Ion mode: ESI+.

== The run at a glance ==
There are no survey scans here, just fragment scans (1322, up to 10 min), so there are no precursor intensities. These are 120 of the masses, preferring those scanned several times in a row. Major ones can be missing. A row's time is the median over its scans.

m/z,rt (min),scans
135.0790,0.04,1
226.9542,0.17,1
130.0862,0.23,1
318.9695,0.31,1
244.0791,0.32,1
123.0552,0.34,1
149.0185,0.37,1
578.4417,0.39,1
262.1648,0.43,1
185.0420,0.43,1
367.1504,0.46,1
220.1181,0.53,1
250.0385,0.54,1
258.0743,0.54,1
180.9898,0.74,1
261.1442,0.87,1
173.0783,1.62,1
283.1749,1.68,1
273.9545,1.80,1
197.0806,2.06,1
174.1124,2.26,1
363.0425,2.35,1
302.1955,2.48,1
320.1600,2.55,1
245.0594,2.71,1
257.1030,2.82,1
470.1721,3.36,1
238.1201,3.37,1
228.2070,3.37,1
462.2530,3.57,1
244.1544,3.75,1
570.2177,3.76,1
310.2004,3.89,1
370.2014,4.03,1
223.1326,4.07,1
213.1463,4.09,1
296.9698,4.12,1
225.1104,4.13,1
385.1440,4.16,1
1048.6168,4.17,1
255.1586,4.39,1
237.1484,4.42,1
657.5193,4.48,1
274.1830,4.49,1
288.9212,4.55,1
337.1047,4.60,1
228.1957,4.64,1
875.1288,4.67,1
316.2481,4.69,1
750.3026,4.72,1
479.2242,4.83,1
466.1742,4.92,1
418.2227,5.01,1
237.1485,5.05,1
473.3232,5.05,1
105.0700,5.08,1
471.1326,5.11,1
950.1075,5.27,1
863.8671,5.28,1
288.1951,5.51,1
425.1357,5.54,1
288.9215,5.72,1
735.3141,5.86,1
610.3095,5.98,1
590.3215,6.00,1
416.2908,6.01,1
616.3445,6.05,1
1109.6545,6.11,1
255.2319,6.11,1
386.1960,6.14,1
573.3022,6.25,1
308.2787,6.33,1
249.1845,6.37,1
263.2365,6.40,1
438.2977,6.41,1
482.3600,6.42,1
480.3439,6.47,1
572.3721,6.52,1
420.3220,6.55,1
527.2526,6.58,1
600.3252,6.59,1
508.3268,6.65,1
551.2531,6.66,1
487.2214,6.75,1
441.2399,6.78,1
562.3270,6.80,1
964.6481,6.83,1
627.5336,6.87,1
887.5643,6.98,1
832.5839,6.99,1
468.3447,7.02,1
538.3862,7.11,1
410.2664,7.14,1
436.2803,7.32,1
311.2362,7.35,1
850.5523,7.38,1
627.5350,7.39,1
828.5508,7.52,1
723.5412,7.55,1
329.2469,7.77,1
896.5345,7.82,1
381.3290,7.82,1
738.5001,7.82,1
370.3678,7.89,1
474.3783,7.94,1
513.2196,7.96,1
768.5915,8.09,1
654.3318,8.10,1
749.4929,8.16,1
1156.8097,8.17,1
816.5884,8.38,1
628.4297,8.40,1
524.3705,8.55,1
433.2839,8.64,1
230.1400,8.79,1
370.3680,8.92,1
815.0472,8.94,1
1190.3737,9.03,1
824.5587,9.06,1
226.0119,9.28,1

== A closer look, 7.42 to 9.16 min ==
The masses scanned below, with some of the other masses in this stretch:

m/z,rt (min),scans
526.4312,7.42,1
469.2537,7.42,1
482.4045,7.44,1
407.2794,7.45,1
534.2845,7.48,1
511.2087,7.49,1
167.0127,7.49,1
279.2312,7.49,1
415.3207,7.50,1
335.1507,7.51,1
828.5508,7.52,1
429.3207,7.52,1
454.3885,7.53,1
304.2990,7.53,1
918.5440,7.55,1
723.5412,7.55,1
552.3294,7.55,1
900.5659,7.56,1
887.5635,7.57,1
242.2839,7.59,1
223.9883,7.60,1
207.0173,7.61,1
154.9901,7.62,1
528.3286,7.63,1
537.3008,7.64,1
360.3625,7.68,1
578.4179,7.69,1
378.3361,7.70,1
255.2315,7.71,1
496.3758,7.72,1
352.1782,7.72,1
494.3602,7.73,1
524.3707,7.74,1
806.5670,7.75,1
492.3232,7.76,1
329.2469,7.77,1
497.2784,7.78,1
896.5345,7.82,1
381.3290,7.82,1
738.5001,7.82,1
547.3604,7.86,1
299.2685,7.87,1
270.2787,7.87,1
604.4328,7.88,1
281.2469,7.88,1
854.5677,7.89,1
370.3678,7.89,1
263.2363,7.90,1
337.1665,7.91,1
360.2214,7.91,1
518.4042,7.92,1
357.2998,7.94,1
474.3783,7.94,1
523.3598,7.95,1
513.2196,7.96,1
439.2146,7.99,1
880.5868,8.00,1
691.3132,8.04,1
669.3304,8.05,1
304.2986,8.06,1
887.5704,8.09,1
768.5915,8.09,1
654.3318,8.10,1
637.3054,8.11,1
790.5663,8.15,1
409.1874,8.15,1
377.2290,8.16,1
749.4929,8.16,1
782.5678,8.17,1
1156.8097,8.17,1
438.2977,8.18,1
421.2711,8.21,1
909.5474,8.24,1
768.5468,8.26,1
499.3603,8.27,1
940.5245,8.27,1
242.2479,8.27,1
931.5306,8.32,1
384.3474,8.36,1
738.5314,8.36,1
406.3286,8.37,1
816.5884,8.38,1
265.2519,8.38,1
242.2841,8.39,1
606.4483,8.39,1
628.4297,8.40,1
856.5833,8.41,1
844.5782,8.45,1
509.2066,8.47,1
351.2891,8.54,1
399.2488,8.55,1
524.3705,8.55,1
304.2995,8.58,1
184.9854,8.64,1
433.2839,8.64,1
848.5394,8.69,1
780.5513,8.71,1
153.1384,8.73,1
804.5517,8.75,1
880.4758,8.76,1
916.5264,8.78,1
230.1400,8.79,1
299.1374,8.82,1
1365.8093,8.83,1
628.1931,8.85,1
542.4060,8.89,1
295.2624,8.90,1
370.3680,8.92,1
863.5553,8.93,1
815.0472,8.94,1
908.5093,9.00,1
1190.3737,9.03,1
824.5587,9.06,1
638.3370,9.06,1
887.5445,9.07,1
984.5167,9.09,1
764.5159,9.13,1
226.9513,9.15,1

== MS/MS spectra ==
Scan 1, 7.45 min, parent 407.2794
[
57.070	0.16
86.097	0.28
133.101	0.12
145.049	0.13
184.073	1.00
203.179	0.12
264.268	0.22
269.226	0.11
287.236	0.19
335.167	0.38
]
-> Low-mass fragments fit 145.049 C6H9O4+, 133.101 C10H13+, 86.097 C5H12N+, 57.070 C4H9+.

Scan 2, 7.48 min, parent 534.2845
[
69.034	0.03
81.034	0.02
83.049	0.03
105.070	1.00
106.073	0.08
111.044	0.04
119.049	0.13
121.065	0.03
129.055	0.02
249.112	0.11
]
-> Formula candidates: C24H44N3O8S+ 0.16. Low-mass fragments fit 105.070 C8H9+.

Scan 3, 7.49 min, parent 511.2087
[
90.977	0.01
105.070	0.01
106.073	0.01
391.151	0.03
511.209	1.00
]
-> Ion formula probably C30H32NaO6+.
Fragment ions:
105.070 = C8H9+
391.151 = C22H24NaO5+ (C8H8O lost)
511.209 = C30H32NaO6+ (precursor)

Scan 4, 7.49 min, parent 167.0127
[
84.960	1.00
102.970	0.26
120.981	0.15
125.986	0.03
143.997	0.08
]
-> Reads as inorganic or metal-containing ion.

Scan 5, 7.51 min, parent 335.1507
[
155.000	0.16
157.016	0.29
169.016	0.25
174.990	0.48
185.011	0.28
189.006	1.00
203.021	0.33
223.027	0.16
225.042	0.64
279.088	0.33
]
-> Likely nickel adduct ion: NiC16H27N3O+.

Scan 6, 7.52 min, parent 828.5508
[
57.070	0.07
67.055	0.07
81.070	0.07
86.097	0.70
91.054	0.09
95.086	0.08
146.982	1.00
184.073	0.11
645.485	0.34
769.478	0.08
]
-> Likely formula C46H80NO8P ([M+Na]+, ion C46H80NNaO8P+). Likely class: Glycerophospholipids.
Fragment ions:
57.070 = C4H9+
67.055 = C5H7+
81.070 = C6H9+
86.097 = C5H12N+
91.054 = C7H7+
95.086 = C7H11+
146.982 = C2H5NaO4P+
769.478 = C43H71NaO8P+ (C3H9N lost)

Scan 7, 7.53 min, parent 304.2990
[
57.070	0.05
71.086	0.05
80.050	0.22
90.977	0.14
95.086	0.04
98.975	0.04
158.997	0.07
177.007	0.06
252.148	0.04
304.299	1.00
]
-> [M]+ of C21H38N; probably Cetylpyridinium, CCCCCCCCCCCCCCCC[n+]1ccccc1 or a near isomer. Likely class: Pyridines and derivatives.
Fragment ions:
57.070 = C4H9+
71.086 = C5H11+
80.050 = C5H6N+
95.086 = C7H11+
304.299 = C21H38N+ (precursor)
Structure candidates for C21H38N [M]+, most likely first:
Cetylpyridinium, CCCCCCCCCCCCCCCC[n+]1ccccc1 0.38
not listed 0.62

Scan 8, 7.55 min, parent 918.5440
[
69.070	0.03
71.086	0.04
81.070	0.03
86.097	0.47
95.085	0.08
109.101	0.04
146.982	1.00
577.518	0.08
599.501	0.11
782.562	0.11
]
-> Low-mass fragments fit 95.085 C7H11+, 86.097 C5H12N+. Possible markers: 86.097 (leucine or isoleucine immonium).

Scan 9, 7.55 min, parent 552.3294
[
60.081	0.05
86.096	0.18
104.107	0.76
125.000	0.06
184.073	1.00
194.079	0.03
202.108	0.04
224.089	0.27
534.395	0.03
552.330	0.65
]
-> A weak lead: LPC 18:2;O2, C26H50NO9P, [M+H]+.
Fragment ions:
60.081 = C3H10N+
86.096 = C5H12N+
104.107 = C5H14NO+
125.000 = C2H6O4P+
184.073 = C5H15NO4P+
202.108 = C9H16NO4+
552.330 = C26H51NO9P+ (precursor)

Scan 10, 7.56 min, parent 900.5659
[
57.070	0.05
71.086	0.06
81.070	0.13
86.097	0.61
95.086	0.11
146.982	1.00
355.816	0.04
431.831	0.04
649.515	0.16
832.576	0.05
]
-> Low-mass fragments fit 95.086 C7H11+, 86.097 C5H12N+, 81.070 C6H9+, 71.086 C5H11+. Possible markers: 86.097 (leucine or isoleucine immonium).

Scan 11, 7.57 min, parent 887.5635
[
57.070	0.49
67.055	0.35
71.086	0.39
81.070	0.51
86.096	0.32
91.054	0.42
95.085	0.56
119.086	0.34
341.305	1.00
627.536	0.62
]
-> Low-mass fragments fit 119.086 C9H11+, 95.085 C7H11+, 91.054 C7H7+, 86.096 C5H12N+, 81.070 C6H9+, 71.086 C5H11+, 67.055 C5H7+, 57.070 C4H9+. Possible markers: 91.054 (benzyl or tropylium).

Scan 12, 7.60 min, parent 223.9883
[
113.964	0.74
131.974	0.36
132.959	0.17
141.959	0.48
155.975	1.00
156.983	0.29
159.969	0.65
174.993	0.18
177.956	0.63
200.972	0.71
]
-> Reads as inorganic or metal-containing ion.

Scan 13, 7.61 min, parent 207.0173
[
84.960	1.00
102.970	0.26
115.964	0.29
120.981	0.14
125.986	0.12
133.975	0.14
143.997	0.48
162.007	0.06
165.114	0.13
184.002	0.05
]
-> Reads as inorganic or metal-containing ion.

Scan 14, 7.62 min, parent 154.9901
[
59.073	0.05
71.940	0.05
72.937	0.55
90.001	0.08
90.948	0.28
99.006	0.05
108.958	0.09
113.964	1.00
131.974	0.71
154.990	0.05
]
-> Reads as inorganic or metal-containing ion.

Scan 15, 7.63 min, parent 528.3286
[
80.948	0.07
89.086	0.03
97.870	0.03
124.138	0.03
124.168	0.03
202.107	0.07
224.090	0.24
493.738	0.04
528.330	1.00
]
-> Likely formula C29H47NO6 ([M+Na]+, ion C29H47NNaO6+). Another ion of the same compound would help confirm this.
Fragment ions:
202.107 = C9H16NO4+
224.090 = C9H15NNaO4+
528.330 = C29H47NNaO6+ (precursor)

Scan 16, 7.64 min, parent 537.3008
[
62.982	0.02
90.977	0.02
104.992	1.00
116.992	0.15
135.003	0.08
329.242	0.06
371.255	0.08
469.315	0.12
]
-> Formula candidates: C26H50O7PS+ 0.08.

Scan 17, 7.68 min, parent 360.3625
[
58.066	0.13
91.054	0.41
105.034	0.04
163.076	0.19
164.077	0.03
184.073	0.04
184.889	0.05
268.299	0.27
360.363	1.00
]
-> Cetalkonium, CCCCCCCCCCCCCCCC[N+](C)(C)Cc1ccccc1 or a close isomer (C25H46N, [M]+).

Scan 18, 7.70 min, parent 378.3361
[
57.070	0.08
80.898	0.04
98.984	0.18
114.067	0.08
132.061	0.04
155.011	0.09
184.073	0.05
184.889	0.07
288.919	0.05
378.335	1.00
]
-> Ion formula probably C24H44NO2+. A better scan would help confirm this.

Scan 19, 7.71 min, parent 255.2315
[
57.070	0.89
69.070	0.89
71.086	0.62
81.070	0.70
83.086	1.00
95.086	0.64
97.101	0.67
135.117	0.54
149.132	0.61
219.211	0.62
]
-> The ion is C16H31O2+. Likely class: Fatty Acyls.
Fragment ions:
57.070 = C4H9+ (C12H22O2 lost)
69.070 = C5H9+ (C11H22O2 lost)
71.086 = C5H11+ (C11H20O2 lost)
81.070 = C6H9+ (C10H22O2 lost)
83.086 = C6H11+ (C10H20O2 lost)
95.086 = C7H11+ (C9H20O2 lost)
97.101 = C7H13+ (C9H18O2 lost)
135.117 = C10H15+
219.211 = C16H27+ (2 H2O lost)

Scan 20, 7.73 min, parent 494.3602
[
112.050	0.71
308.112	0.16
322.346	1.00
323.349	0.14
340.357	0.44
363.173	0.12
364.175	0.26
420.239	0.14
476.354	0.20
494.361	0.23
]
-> Lipid LPE O-20:1 (C25H52NO6P, [M+H]+); chains and positions are not fixed.

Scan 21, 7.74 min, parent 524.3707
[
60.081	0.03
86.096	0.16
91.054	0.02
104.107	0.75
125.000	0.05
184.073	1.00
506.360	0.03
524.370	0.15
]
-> LPC 18:0, C26H54NO7P, [M+H]+; lysophosphatidylcholine by its class-specific fragments.
Fragment ions:
86.096 = C5H12N+
104.107 = C5H14NO+
125.000 = C2H6O4P+
184.073 = C5H15NO4P+
524.370 = C26H55NO7P+ (precursor)

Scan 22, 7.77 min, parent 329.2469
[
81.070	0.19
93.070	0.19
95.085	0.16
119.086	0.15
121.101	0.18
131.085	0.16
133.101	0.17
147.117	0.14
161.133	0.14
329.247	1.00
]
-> The ion is C22H33O2+. Likely class: Fatty Acyls.
Fragment ions:
81.070 = C6H9+
93.070 = C7H9+
95.085 = C7H11+
119.086 = C9H11+
121.101 = C9H13+
131.085 = C10H11+ (C12H22O2 lost)
133.101 = C10H13+ (C12H20O2 lost)
147.117 = C11H15+ (C11H18O2 lost)
161.133 = C12H17+ (C10H16O2 lost)
329.247 = C22H33O2+ (precursor)

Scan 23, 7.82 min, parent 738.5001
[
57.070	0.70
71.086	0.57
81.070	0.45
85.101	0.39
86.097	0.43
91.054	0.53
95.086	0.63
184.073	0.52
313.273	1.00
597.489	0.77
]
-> Low-mass fragments fit 95.086 C7H11+, 91.054 C7H7+, 86.097 C5H12N+, 85.101 C6H13+, 81.070 C6H9+, 71.086 C5H11+, 57.070 C4H9+. Possible markers: 91.054 (benzyl or tropylium).

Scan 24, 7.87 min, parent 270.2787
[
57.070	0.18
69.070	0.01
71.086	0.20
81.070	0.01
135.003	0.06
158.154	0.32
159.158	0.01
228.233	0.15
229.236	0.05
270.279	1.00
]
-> Likely formula C17H35NO ([M+H]+, ion C17H36NO+).
Fragment ions:
57.070 = C4H9+
69.070 = C5H9+
71.086 = C5H11+ (C12H25NO lost)
158.154 = C9H20NO+ (C8H16 lost)
228.233 = C14H30NO+ (C3H6 lost)
270.279 = C17H36NO+ (precursor)

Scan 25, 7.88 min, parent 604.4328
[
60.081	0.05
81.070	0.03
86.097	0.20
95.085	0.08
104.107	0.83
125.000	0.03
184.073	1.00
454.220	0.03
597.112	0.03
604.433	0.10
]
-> lysophosphatidylcholine; LPC 24:2; C32H62NO7P; [M+H]+.
Fragment ions:
60.081 = C3H10N+
86.097 = C5H12N+
95.085 = C7H11+
104.107 = C5H14NO+
184.073 = C5H15NO4P+
604.433 = C32H63NO7P+ (precursor)

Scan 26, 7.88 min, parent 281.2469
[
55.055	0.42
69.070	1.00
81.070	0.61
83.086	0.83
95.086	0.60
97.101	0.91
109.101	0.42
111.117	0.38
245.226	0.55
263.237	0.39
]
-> The ion is C18H33O2+. Likely class: Fatty Acyls.
Fragment ions:
55.055 = C4H7+
69.070 = C5H9+
81.070 = C6H9+
83.086 = C6H11+ (C12H22O2 lost)
95.086 = C7H11+ (C11H22O2 lost)
97.101 = C7H13+ (C11H20O2 lost)
109.101 = C8H13+ (C10H20O2 lost)
111.117 = C8H15+ (C10H18O2 lost)
245.226 = C18H29+ (2 H2O lost)
263.237 = C18H31O+ (H2O lost)

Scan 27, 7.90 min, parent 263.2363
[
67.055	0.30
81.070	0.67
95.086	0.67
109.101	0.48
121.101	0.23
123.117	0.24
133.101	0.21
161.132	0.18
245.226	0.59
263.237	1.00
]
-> The ion is C18H31O+. Likely class: Fatty Acyls.
Fragment ions:
67.055 = C5H7+ (C13H24O lost)
81.070 = C6H9+ (C12H22O lost)
95.086 = C7H11+ (C11H20O lost)
109.101 = C8H13+ (C10H18O lost)
121.101 = C9H13+ (C9H18O lost)
123.117 = C9H15+ (C9H16O lost)
133.101 = C10H13+ (C8H18O lost)
161.132 = C12H17+ (C6H14O lost)
245.226 = C18H29+ (H2O lost)
263.237 = C18H31O+ (precursor)

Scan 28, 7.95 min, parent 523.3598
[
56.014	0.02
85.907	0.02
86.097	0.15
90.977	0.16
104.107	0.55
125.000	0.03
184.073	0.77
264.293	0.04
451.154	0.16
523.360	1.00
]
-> Low-mass fragments fit 104.107 C5H14NO+, 86.097 C5H12N+. Possible markers: 104.107 (choline).

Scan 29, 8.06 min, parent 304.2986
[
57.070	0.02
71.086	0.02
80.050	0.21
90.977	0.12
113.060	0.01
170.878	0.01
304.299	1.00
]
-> Cetylpyridinium, CCCCCCCCCCCCCCCC[n+]1ccccc1 or a close isomer (C21H38N, [M]+). Likely class: Pyridines and derivatives.
Fragment ions:
57.070 = C4H9+
71.086 = C5H11+
80.050 = C5H6N+
304.299 = C21H38N+ (precursor)

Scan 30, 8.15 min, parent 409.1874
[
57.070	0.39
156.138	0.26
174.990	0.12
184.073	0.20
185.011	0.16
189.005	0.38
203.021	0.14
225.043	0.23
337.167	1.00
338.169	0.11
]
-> Low-mass fragments fit 156.138 C9H18NO+, 57.070 C4H9+.

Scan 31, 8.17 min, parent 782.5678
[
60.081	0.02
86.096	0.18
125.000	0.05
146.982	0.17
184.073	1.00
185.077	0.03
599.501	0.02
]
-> The ion is C42H82NNaO8P+. Likely class: Glycerophospholipids.
Fragment ions:
86.096 = C5H12N+
146.982 = C2H5NaO4P+

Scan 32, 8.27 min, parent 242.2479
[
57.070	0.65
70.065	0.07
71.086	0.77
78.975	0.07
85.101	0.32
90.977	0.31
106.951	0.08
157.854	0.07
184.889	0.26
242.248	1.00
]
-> The ion is C15H32NO+. A better scan would help confirm this.
Fragment ions:
57.070 = C4H9+ (C11H23NO lost)
70.065 = C4H8N+ (C11H24O lost)
71.086 = C5H11+ (C10H21NO lost)
85.101 = C6H13+ (C9H19NO lost)
242.248 = C15H32NO+ (precursor)

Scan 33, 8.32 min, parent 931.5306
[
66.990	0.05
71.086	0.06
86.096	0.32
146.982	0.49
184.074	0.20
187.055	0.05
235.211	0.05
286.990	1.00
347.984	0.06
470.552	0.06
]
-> Low-mass fragments fit 86.096 C5H12N+, 71.086 C5H11+.

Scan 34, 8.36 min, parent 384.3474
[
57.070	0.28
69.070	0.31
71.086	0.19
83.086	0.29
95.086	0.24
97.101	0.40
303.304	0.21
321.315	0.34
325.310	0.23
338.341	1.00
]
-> Likely formula C23H45NO3 ([M+H]+, ion C23H46NO3+).
Fragment ions:
57.070 = C4H9+
69.070 = C5H9+
71.086 = C5H11+
83.086 = C6H11+
95.086 = C7H11+
97.101 = C7H13+
303.304 = C22H39+
321.315 = C22H41O+ (CH5NO2 lost)
325.310 = C21H41O2+ (C2H5NO lost)
338.341 = C22H44NO+ (CH2O2 lost)

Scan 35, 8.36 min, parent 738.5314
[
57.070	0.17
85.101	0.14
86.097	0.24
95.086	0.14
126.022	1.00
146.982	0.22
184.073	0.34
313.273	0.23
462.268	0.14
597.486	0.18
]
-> Low-mass fragments fit 95.086 C7H11+, 86.097 C5H12N+, 85.101 C6H13+, 57.070 C4H9+.

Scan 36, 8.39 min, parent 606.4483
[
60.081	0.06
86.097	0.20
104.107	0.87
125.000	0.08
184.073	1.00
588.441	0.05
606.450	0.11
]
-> lysophosphatidylcholine; LPC 24:1; C32H64NO7P; [M+H]+.
Fragment ions:
60.081 = C3H10N+
86.097 = C5H12N+
104.107 = C5H14NO+
125.000 = C2H6O4P+
184.073 = C5H15NO4P+
606.450 = C32H65NO7P+ (precursor)

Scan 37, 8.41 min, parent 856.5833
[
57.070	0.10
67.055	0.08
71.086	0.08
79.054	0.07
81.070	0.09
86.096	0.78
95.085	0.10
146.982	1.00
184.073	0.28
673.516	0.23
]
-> Likely formula C48H84NO8P ([M+Na]+, ion C48H84NNaO8P+). Likely class: Glycerophospholipids.
Fragment ions:
57.070 = C4H9+
67.055 = C5H7+
71.086 = C5H11+
79.054 = C6H7+
81.070 = C6H9+
86.096 = C5H12N+
95.085 = C7H11+
146.982 = C2H5NaO4P+

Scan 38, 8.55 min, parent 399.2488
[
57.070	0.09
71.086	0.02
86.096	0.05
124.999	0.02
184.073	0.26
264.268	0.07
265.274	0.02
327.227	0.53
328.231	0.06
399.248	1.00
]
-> Low-mass fragments fit 86.096 C5H12N+, 57.070 C4H9+.

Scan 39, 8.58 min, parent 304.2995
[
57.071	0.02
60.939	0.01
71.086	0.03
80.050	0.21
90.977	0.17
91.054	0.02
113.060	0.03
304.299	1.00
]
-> Cetylpyridinium, CCCCCCCCCCCCCCCC[n+]1ccccc1 or a close isomer (C21H38N, [M]+). Likely class: Pyridines and derivatives.
Fragment ions:
57.071 = C4H9+
71.086 = C5H11+
80.050 = C5H6N+
91.054 = C7H7+
304.299 = C21H38N+ (precursor)

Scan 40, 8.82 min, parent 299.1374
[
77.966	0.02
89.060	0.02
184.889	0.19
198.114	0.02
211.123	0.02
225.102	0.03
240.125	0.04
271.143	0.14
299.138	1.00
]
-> Ion formula probably C17H19N2O3+. A better scan would help confirm this.
Fragment ions:
211.123 = C14H15N2+ (C3H4O3 lost)
225.102 = C14H13N2O+ (C3H6O2 lost)
240.125 = C15H16N2O+•
271.143 = C16H19N2O2+ (CO lost)
299.138 = C17H19N2O3+ (precursor)

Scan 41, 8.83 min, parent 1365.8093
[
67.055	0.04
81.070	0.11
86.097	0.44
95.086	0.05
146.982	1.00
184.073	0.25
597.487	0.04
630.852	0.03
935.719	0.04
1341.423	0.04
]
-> Low-mass fragments fit 86.097 C5H12N+, 81.070 C6H9+.

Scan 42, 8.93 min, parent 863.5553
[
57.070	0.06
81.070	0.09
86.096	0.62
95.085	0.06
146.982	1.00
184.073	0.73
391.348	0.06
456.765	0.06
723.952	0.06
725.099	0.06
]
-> Low-mass fragments fit 95.085 C7H11+, 86.096 C5H12N+, 81.070 C6H9+, 57.070 C4H9+.

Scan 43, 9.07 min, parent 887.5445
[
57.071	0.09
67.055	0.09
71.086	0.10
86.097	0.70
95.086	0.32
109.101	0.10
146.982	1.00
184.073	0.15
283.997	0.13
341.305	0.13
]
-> Low-mass fragments fit 109.101 C8H13+, 95.086 C7H11+, 86.097 C5H12N+, 71.086 C5H11+, 67.055 C5H7+, 57.071 C4H9+.

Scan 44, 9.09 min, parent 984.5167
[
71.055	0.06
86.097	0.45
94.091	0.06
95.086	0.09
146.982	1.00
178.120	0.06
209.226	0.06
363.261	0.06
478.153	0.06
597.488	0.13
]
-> Low-mass fragments fit 95.086 C7H11+, 86.097 C5H12N+. Possible markers: 86.097 (leucine or isoleucine immonium).

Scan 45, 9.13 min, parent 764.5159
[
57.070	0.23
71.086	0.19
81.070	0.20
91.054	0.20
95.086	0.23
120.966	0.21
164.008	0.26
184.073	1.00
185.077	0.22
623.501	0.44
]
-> Low-mass fragments fit 95.086 C7H11+, 91.054 C7H7+, 81.070 C6H9+, 71.086 C5H11+, 57.070 C4H9+. Possible markers: 91.054 (benzyl or tropylium).

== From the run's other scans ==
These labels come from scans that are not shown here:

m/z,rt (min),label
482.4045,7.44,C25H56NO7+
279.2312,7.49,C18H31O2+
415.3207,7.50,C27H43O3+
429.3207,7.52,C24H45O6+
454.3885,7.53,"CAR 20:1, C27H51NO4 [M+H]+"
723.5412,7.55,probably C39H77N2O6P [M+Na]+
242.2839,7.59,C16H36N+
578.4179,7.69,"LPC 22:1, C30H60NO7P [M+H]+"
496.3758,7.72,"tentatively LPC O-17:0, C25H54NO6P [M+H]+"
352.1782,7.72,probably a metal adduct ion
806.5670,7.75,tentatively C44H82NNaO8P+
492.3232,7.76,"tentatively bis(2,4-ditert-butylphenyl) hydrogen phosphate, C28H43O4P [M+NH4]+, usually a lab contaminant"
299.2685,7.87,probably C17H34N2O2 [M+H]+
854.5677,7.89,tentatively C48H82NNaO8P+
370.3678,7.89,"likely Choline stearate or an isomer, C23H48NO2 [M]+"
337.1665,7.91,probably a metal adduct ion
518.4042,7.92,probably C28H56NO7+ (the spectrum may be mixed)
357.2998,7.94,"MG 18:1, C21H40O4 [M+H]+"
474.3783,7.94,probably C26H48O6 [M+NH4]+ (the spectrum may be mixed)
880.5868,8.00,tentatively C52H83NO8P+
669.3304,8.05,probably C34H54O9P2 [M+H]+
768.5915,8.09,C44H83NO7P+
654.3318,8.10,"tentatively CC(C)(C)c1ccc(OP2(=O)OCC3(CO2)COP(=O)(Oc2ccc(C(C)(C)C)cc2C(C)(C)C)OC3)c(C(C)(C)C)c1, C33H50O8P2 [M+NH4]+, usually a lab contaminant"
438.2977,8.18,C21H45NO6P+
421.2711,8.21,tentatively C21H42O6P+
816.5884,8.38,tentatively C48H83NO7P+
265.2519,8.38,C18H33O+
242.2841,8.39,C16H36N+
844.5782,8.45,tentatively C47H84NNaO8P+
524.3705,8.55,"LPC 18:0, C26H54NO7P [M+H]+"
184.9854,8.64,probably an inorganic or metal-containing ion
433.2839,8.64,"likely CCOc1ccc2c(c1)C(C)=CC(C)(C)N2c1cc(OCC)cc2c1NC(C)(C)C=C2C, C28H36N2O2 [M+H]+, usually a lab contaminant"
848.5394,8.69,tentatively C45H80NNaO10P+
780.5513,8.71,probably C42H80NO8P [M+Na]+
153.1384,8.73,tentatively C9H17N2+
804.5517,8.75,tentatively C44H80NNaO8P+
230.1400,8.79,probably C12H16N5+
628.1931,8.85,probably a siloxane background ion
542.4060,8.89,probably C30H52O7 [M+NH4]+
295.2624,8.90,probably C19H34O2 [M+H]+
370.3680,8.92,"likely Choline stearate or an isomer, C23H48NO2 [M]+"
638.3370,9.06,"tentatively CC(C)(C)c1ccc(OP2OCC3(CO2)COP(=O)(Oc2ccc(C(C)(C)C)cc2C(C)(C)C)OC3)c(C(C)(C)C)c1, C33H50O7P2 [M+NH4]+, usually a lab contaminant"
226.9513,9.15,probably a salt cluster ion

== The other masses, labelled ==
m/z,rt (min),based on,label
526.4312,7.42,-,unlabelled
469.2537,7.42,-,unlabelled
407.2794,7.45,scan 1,unlabelled
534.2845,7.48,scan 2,unlabelled
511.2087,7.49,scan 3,tentatively C30H32NaO6+
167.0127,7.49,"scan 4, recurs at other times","probably an inorganic or metal-containing ion (perhaps background, or a peak's tail)"
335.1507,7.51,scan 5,probably a nickel adduct ion
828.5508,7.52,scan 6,probably C46H80NO8P [M+Na]+
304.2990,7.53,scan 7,"likely Cetylpyridinium or an isomer, C21H38N [M]+, usually a lab contaminant"
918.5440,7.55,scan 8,unlabelled
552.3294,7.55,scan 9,"tentatively LPC 18:2;O2, C26H50NO9P [M+H]+"
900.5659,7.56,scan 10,unlabelled
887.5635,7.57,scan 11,unlabelled
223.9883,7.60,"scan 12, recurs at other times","probably an inorganic or metal-containing ion (perhaps background, or a peak's tail)"
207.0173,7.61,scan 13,probably an inorganic or metal-containing ion
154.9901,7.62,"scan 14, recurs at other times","probably an inorganic or metal-containing ion (perhaps background, or a peak's tail)"
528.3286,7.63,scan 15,probably C29H47NO6 [M+Na]+
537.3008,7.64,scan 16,unlabelled
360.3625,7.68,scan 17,"likely Cetalkonium or an isomer, C25H46N [M]+, usually a lab contaminant"
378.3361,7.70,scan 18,tentatively C24H44NO2+
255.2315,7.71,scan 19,C16H31O2+
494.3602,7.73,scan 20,"likely LPE O-20:1, C25H52NO6P [M+H]+"
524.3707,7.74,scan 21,"LPC 18:0, C26H54NO7P [M+H]+"
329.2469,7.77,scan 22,C22H33O2+
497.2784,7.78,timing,"probably [M+Na]+ of the molecule that gives 492.3232 (C28H43O4P), usually a lab contaminant"
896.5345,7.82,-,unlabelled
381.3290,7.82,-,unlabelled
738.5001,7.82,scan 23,unlabelled
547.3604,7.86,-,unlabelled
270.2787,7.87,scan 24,probably C17H35NO [M+H]+
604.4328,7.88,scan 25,"LPC 24:2, C32H62NO7P [M+H]+"
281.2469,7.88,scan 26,C18H33O2+
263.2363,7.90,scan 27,C18H31O+
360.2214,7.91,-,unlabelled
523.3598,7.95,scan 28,unlabelled
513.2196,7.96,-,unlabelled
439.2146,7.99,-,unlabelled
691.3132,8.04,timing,probably [M+Na]+ of the molecule that gives 669.3304 (C34H54O9P2)
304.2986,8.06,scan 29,"Cetylpyridinium or an isomer, C21H38N [M]+, usually a lab contaminant"
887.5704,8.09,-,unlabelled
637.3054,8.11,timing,"probably [M+H]+ of the molecule that gives 654.3318 (C33H50O8P2), usually a lab contaminant"
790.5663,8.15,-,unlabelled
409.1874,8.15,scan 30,unlabelled
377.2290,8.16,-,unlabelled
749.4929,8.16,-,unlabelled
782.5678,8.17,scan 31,C42H82NNaO8P+
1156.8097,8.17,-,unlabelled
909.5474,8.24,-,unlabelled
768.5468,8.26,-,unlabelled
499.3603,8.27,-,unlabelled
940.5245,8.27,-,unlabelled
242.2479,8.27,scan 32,probably C15H32NO+
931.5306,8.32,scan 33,unlabelled
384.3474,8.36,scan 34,probably C23H45NO3 [M+H]+
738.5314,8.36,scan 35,unlabelled
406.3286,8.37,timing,probably [M+Na]+ of the molecule that gives 384.3474 (C23H45NO3)
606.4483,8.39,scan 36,"LPC 24:1, C32H64NO7P [M+H]+"
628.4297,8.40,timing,probably [M+Na]+ of the molecule that gives 606.4483 (LPC 24:1)
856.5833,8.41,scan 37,probably C48H84NO8P [M+Na]+
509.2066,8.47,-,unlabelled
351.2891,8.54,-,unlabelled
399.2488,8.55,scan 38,unlabelled
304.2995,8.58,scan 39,"Cetylpyridinium or an isomer, C21H38N [M]+, usually a lab contaminant"
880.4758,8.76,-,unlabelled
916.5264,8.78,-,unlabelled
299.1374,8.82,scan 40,tentatively C17H19N2O3+
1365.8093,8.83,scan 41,unlabelled
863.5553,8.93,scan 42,unlabelled
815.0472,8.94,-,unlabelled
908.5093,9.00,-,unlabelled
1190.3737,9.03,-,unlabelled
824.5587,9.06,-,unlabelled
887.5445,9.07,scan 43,unlabelled
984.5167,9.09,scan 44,unlabelled
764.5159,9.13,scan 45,unlabelled

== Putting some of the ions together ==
- At 7.76 min, 2 masses probably come from one molecule, tentatively bis(2,4-ditert-butylphenyl) hydrogen phosphate (C28H43O4P), usually a lab contaminant: 492.3232 [M+NH4]+ and 497.2784 [M+Na]+.
- At 8.05 min, 2 masses probably come from one molecule, C34H54O9P2: 669.3304 [M+H]+ and 691.3132 [M+Na]+.
- At 8.10 min, 2 masses probably come from one molecule, tentatively CC(C)(C)c1ccc(OP2(=O)OCC3(CO2)COP(=O)(Oc2ccc(C(C)(C)C)cc2C(C)(C)C)OC3)c(C(C)(C)C)c1 (C33H50O8P2), usually a lab contaminant: 654.3318 [M+NH4]+ and 637.3054 [M+H]+.
- At 8.36 min, 2 masses probably come from one molecule, C23H45NO3: 384.3474 [M+H]+ and 406.3286 [M+Na]+.
- At 8.39 min, 2 masses probably come from one molecule, LPC 24:1 (C32H64NO7P): 606.4483 [M+H]+ and 628.4297 [M+Na]+.